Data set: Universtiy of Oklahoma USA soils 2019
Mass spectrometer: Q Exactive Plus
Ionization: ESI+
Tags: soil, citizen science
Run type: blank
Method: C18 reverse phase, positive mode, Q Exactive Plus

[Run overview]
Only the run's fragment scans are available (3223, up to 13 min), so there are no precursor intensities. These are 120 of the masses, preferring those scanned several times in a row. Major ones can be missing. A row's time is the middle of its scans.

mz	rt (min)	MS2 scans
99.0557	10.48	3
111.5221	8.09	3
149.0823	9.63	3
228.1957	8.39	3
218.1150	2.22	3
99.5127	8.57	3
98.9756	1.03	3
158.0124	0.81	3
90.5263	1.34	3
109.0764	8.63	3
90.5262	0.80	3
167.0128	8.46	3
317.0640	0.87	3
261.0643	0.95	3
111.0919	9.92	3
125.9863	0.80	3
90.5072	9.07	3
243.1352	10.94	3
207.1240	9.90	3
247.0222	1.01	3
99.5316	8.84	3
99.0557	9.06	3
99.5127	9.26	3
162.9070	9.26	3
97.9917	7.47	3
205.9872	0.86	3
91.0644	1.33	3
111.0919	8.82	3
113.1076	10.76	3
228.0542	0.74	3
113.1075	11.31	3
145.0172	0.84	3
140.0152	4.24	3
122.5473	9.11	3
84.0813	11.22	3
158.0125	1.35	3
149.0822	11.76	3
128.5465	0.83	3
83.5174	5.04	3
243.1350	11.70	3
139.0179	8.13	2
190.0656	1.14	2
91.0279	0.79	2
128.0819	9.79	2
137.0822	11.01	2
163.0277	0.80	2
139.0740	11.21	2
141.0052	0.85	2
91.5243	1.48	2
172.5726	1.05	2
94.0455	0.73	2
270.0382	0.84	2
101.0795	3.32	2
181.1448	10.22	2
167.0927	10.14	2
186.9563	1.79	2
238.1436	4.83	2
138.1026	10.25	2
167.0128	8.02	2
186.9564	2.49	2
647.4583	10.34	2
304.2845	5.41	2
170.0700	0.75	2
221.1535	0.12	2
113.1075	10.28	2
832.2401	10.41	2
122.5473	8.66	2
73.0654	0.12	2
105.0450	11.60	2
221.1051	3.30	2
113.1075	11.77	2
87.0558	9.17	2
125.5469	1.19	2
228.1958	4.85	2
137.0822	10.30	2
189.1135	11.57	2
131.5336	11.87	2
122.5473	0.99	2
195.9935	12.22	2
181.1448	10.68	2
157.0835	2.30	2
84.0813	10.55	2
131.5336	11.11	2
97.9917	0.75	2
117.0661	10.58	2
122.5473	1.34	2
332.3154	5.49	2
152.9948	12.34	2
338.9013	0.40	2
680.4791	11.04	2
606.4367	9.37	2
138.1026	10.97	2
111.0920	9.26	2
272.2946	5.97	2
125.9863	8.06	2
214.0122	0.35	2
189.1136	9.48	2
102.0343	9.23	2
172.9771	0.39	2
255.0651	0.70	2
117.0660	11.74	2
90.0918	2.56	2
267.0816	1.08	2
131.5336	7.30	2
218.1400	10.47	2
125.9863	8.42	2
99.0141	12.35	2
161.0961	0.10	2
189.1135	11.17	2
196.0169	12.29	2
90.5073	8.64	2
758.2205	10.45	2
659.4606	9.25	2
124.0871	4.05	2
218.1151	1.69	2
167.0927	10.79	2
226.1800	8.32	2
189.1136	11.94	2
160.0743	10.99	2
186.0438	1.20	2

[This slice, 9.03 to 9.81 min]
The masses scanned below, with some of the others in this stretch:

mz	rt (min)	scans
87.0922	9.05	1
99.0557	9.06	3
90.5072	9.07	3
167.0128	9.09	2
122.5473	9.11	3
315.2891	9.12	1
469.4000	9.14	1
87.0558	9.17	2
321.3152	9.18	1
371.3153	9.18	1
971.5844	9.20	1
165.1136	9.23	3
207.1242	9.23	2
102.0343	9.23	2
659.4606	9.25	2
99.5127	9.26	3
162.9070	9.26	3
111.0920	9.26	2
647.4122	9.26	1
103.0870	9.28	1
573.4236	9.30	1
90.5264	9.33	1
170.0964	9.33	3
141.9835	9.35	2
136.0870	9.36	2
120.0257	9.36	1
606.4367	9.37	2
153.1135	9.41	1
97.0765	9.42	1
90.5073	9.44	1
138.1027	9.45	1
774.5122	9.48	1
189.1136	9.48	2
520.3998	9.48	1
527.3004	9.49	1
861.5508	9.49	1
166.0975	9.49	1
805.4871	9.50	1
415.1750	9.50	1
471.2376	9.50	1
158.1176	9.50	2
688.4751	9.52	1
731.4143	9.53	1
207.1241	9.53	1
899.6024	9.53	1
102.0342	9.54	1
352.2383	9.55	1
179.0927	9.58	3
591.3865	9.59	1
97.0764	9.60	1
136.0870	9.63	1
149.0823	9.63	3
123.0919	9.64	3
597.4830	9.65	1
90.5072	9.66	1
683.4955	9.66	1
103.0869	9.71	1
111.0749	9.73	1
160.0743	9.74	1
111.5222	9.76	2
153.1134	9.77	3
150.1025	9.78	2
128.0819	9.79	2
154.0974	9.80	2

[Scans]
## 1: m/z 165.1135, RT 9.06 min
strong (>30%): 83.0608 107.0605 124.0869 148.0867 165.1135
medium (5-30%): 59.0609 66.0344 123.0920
Composition C8H13N4+; not identified further.
Fragment ions: 59.0609 C2H7N2+; 66.0344 C4H4N+; 83.0608 C4H7N2+; 107.0605 C6H7N2+; 123.0920 C7H11N2+; 124.0869 C6H10N3+; 148.0867 C8H10N3+; 165.1135 precursor

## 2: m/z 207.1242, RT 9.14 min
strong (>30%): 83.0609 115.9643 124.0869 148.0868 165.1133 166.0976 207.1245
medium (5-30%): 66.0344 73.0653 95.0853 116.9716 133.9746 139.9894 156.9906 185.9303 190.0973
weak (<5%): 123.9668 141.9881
Composition C10H15N4O+; not identified further.
Fragment ions: 66.0344 C4H4N+; 73.0653 C4H9O+; 83.0609 C4H7N2+; 95.0853 C7H11+; 124.0869 C6H10N3+; 148.0868 C8H10N3+; 165.1133 C8H13N4+; 166.0976 C8H12N3O+; 190.0973 C10H12N3O+; 207.1245 precursor

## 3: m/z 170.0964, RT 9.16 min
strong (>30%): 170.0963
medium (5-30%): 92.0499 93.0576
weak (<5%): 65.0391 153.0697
Composition C12H12N+; not identified further. Class: Benzene and substituted derivatives.
Fragment ions: 65.0391 C5H5+; 92.0499 C6H6N+; 93.0576 C6H7N+•; 153.0697 C12H9+; 170.0963 precursor

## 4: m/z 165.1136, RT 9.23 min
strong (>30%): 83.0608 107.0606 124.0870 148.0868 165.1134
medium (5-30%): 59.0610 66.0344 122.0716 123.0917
Composition C8H13N4+; not identified further.
Fragment ions: 59.0610 C2H7N2+; 66.0344 C4H4N+; 83.0608 C4H7N2+; 107.0606 C6H7N2+; 122.0716 C6H8N3+; 123.0917 C7H11N2+; 124.0870 C6H10N3+; 148.0868 C8H10N3+; 165.1134 precursor

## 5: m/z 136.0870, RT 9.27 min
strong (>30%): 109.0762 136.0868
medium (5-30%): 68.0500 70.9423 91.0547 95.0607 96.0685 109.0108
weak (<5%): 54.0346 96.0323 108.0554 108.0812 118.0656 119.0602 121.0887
Composition C7H10N3+; not identified further.
Fragment ions: 54.0346 C3H4N+; 68.0500 C4H6N+; 95.0607 C5H7N2+; 108.0554 C5H6N3+; 109.0762 C6H9N2+; 119.0602 C7H7N2+; 136.0868 precursor

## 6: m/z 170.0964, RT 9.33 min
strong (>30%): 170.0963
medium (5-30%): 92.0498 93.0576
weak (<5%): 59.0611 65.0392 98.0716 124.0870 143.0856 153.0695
Composition C12H12N+; not identified further. Class: Benzene and substituted derivatives.
Fragment ions: 65.0392 C5H5+; 92.0498 C6H6N+; 93.0576 C6H7N+•; 153.0695 C12H9+; 170.0963 precursor

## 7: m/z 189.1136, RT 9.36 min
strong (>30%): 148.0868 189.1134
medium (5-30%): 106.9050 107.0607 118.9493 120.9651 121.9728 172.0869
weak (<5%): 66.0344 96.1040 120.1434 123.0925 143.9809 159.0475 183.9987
Composition C10H13N4+; not identified further.
Fragment ions: 66.0344 C4H4N+; 107.0607 C6H7N2+; 123.0925 C7H11N2+; 148.0868 C8H10N3+; 172.0869 C10H10N3+; 189.1134 precursor

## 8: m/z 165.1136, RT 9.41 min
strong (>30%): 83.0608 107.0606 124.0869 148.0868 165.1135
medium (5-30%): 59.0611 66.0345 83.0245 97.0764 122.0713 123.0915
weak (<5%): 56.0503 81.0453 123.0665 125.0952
Composition C8H13N4+; not identified further.
Fragment ions: 56.0503 C3H6N+; 59.0611 C2H7N2+; 66.0345 C4H4N+; 81.0453 C4H5N2+; 83.0608 C4H7N2+; 97.0764 C5H9N2+; 107.0606 C6H7N2+; 122.0713 C6H8N3+; 123.0665 C5H7N4+; 123.0915 C7H11N2+; 124.0869 C6H10N3+; 148.0868 C8H10N3+; 165.1135 precursor

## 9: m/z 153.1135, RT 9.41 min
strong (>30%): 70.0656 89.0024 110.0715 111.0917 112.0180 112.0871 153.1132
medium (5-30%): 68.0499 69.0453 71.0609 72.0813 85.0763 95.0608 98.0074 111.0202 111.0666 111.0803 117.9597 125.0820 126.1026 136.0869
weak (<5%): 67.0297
Composition C7H13N4+; not identified further.
Fragment ions: 67.0297 C3H3N2+; 68.0499 C4H6N+; 69.0453 C3H5N2+; 70.0656 C4H8N+; 71.0609 C3H7N2+; 72.0813 C4H10N+; 85.0763 C4H9N2+; 95.0608 C5H7N2+; 110.0715 C5H8N3+; 111.0666 C4H7N4+; 111.0917 C6H11N2+; 112.0871 C5H10N3+; 125.0820 C5H9N4+; 126.1026 C6H12N3+; 136.0869 C7H10N3+; 153.1132 precursor

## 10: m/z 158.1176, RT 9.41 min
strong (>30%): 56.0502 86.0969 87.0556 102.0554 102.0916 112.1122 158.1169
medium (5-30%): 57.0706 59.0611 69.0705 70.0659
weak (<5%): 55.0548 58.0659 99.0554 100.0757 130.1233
C8H16NO2+; most likely C8H15NO2 as [M+H]+. No structure assigned.
Fragment ions: 56.0502 C3H6N+; 57.0706 C4H9+; 69.0705 C5H9+; 70.0659 C4H8N+; 86.0969 C5H12N+; 102.0554 C4H8NO2+; 102.0916 C5H12NO+; 112.1122 C7H14N+; 130.1233 C7H16NO+; 158.1169 precursor
Structure candidates for C8H15NO2 [M+H]+, most likely first: 2-(ethenylamino)-4-methylpentanoic acid, C=CNC(CC(C)C)C(=O)O: 13%; 2-methyl-4-(2-methylpropyl)-1,3-oxazolidin-5-one, CC(C)CC1NC(C)OC1=O: 4%; something else: 83%

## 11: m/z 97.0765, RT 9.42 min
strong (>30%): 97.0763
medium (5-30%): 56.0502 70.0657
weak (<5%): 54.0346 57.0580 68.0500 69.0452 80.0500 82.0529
Composition C5H9N2+; not identified further.
Fragment ions: 54.0346 C3H4N+; 56.0502 C3H6N+; 68.0500 C4H6N+; 69.0452 C3H5N2+; 70.0657 C4H8N+; 80.0500 C5H6N+; 97.0763 precursor

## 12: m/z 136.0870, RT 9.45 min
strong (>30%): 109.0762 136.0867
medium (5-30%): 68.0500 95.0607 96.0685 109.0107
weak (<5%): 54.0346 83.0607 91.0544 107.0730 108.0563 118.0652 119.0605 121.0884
Composition C7H10N3+; not identified further.
Fragment ions: 54.0346 C3H4N+; 68.0500 C4H6N+; 95.0607 C5H7N2+; 109.0762 C6H9N2+; 119.0605 C7H7N2+; 136.0867 precursor

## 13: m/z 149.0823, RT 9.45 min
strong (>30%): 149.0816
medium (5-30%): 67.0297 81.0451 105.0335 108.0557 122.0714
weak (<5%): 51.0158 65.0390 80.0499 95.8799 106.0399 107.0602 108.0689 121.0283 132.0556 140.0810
Composition C7H9N4+; not identified further.
Fragment ions: 65.0390 C5H5+; 67.0297 C3H3N2+; 80.0499 C5H6N+; 81.0451 C4H5N2+; 106.0399 C5H4N3+; 107.0602 C6H7N2+; 108.0557 C5H6N3+; 108.0689 C6H8N2+•; 122.0714 C6H8N3+; 132.0556 C7H6N3+; 149.0816 precursor

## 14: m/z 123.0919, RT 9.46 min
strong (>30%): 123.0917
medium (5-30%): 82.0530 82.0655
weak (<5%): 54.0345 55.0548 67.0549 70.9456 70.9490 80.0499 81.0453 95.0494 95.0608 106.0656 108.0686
Composition C7H11N2+; not identified further.
Fragment ions: 54.0345 C3H4N+; 55.0548 C4H7+; 67.0549 C5H7+; 80.0499 C5H6N+; 81.0453 C4H5N2+; 82.0655 C5H8N+; 95.0608 C5H7N2+; 106.0656 C7H8N+; 123.0917 precursor

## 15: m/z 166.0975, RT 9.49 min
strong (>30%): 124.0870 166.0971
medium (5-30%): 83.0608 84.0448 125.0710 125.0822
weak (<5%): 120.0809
Composition C8H12N3O+; not identified further.
Fragment ions: 83.0608 C4H7N2+; 84.0448 C4H6NO+; 124.0870 C6H10N3+; 125.0710 C6H9N2O+; 166.0971 precursor

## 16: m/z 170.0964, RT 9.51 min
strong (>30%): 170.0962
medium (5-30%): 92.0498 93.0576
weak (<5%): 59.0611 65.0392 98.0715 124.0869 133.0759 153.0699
Composition C12H12N+; not identified further. Class: Benzene and substituted derivatives.
Fragment ions: 65.0392 C5H5+; 92.0498 C6H6N+; 93.0576 C6H7N+•; 153.0699 C12H9+; 170.0962 precursor

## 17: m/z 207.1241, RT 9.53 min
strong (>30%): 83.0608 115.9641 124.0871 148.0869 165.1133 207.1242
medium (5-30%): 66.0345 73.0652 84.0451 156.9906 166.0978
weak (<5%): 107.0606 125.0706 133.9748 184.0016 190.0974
Composition C10H15N4O+; not identified further.
Fragment ions: 66.0345 C4H4N+; 73.0652 C4H9O+; 83.0608 C4H7N2+; 84.0451 C4H6NO+; 124.0871 C6H10N3+; 148.0869 C8H10N3+; 165.1133 C8H13N4+; 166.0978 C8H12N3O+; 207.1242 precursor

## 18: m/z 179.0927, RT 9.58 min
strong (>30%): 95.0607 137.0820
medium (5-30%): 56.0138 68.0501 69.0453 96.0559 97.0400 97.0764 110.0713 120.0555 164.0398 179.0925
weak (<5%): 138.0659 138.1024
Composition C8H11N4O+; not identified further.
Fragment ions: 56.0138 C2H2NO+; 68.0501 C4H6N+; 69.0453 C3H5N2+; 95.0607 C5H7N2+; 96.0559 C4H6N3+; 97.0400 C4H5N2O+; 97.0764 C5H9N2+; 110.0713 C5H8N3+; 120.0555 C6H6N3+; 137.0820 C6H9N4+; 138.0659 C6H8N3O+; 179.0925 precursor

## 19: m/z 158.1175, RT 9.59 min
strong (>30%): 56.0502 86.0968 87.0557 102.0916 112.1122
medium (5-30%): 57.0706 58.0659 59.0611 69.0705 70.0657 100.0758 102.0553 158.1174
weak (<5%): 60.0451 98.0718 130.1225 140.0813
C8H16NO2+; most likely C8H15NO2 as [M+H]+. No structure assigned.
Fragment ions: 56.0502 C3H6N+; 57.0706 C4H9+; 58.0659 C3H8N+; 69.0705 C5H9+; 70.0657 C4H8N+; 86.0968 C5H12N+; 100.0758 C5H10NO+; 102.0553 C4H8NO2+; 102.0916 C5H12NO+; 112.1122 C7H14N+; 158.1174 precursor

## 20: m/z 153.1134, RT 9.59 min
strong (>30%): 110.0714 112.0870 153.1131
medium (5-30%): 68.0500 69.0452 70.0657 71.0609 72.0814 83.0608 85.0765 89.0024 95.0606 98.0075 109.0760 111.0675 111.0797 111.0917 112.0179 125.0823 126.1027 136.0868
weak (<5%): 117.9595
Composition C7H13N4+; not identified further.
Fragment ions: 68.0500 C4H6N+; 69.0452 C3H5N2+; 70.0657 C4H8N+; 71.0609 C3H7N2+; 72.0814 C4H10N+; 83.0608 C4H7N2+; 85.0765 C4H9N2+; 95.0606 C5H7N2+; 109.0760 C6H9N2+; 110.0714 C5H8N3+; 111.0675 C4H7N4+; 111.0917 C6H11N2+; 112.0870 C5H10N3+; 125.0823 C5H9N4+; 126.1027 C6H12N3+; 136.0868 C7H10N3+; 153.1131 precursor

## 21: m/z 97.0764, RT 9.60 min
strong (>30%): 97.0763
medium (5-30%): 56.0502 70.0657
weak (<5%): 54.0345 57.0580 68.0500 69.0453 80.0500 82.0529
Composition C5H9N2+; not identified further.
Fragment ions: 54.0345 C3H4N+; 56.0502 C3H6N+; 68.0500 C4H6N+; 69.0453 C3H5N2+; 70.0657 C4H8N+; 80.0500 C5H6N+; 97.0763 precursor

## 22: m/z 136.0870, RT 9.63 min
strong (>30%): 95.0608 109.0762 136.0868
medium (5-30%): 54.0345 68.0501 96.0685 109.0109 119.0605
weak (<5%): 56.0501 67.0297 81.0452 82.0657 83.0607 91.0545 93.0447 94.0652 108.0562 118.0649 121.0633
Composition C7H10N3+; not identified further.
Fragment ions: 54.0345 C3H4N+; 67.0297 C3H3N2+; 68.0501 C4H6N+; 81.0452 C4H5N2+; 82.0657 C5H8N+; 93.0447 C5H5N2+; 95.0608 C5H7N2+; 109.0762 C6H9N2+; 119.0605 C7H7N2+; 136.0868 precursor

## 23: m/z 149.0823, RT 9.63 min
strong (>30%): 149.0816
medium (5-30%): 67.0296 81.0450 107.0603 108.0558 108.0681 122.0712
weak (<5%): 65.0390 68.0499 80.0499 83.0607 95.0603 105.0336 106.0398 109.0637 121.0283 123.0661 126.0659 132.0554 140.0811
Composition C7H9N4+; not identified further.
Fragment ions: 65.0390 C5H5+; 67.0296 C3H3N2+; 68.0499 C4H6N+; 80.0499 C5H6N+; 81.0450 C4H5N2+; 83.0607 C4H7N2+; 95.0603 C5H7N2+; 106.0398 C5H4N3+; 107.0603 C6H7N2+; 108.0558 C5H6N3+; 108.0681 C6H8N2+•; 122.0712 C6H8N3+; 123.0661 C5H7N4+; 132.0554 C7H6N3+; 149.0816 precursor

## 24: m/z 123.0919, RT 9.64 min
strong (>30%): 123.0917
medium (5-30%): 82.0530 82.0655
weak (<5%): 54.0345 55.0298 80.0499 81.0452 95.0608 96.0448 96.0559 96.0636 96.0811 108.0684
Composition C7H11N2+; not identified further.
Fragment ions: 54.0345 C3H4N+; 55.0298 C2H3N2+; 80.0499 C5H6N+; 81.0452 C4H5N2+; 82.0655 C5H8N+; 95.0608 C5H7N2+; 96.0811 C6H10N+; 123.0917 precursor

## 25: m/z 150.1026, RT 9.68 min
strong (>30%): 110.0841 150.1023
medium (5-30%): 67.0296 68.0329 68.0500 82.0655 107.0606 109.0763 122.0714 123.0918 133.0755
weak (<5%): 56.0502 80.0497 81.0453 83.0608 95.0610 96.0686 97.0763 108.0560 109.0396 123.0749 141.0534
Composition C8H12N3+; not identified further.
Fragment ions: 56.0502 C3H6N+; 67.0296 C3H3N2+; 68.0500 C4H6N+; 80.0497 C5H6N+; 81.0453 C4H5N2+; 82.0655 C5H8N+; 83.0608 C4H7N2+; 95.0610 C5H7N2+; 97.0763 C5H9N2+; 107.0606 C6H7N2+; 108.0560 C5H6N3+; 109.0763 C6H9N2+; 122.0714 C6H8N3+; 123.0918 C7H11N2+; 133.0755 C8H9N2+; 150.1023 precursor

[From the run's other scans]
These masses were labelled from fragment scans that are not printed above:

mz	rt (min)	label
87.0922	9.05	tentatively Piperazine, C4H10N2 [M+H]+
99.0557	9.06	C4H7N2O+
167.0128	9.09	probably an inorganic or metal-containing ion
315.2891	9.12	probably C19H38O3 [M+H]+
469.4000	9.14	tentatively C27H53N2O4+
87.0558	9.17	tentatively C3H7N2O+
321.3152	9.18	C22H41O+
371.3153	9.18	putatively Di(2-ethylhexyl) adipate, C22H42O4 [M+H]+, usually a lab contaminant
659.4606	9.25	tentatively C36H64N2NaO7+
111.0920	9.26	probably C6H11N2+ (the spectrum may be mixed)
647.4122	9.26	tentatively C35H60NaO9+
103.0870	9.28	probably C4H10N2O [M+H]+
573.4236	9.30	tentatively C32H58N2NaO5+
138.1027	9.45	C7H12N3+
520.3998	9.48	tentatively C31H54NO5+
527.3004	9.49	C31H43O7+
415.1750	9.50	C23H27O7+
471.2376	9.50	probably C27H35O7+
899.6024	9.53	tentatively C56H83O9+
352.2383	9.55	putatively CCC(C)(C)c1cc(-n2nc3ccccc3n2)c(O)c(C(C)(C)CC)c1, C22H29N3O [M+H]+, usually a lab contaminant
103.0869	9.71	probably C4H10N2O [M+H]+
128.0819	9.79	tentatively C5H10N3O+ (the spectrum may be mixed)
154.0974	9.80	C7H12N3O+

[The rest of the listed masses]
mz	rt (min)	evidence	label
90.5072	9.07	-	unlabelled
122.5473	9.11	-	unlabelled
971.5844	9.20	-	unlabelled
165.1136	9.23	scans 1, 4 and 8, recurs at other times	C8H13N4+ (perhaps background, or a peak's tail)
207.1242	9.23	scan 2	C10H15N4O+
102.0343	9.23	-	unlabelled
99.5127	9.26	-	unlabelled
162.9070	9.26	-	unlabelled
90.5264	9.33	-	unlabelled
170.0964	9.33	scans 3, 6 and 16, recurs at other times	C12H12N+ (perhaps background, or a peak's tail)
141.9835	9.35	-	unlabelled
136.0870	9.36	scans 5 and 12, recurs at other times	C7H10N3+ (perhaps background, or a peak's tail)
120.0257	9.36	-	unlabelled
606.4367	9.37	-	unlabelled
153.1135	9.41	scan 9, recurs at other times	C7H13N4+ (perhaps background, or a peak's tail)
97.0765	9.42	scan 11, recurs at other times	C5H9N2+ (perhaps background, or a peak's tail)
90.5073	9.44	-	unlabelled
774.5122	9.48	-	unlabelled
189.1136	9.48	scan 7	C10H13N4+
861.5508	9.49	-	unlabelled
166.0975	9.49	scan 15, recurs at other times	C8H12N3O+ (perhaps background, or a peak's tail)
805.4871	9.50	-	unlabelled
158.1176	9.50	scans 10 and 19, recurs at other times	probably C8H15NO2 [M+H]+ (perhaps background, or a peak's tail)
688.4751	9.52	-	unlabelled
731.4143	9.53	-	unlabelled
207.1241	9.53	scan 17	C10H15N4O+
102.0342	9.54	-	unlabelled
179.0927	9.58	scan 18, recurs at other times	C8H11N4O+ (perhaps background, or a peak's tail)
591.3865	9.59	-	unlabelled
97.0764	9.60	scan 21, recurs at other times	C5H9N2+ (perhaps background, or a peak's tail)
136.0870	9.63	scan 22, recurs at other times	C7H10N3+ (perhaps background, or a peak's tail)
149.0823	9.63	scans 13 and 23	C7H9N4+
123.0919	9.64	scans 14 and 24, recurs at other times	C7H11N2+ (perhaps background, or a peak's tail)
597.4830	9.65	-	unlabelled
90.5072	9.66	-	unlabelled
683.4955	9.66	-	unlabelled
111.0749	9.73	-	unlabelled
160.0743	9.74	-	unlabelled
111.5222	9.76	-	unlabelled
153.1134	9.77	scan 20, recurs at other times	C7H13N4+ (perhaps background, or a peak's tail)
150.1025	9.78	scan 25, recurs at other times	C8H12N3+ (perhaps background, or a peak's tail)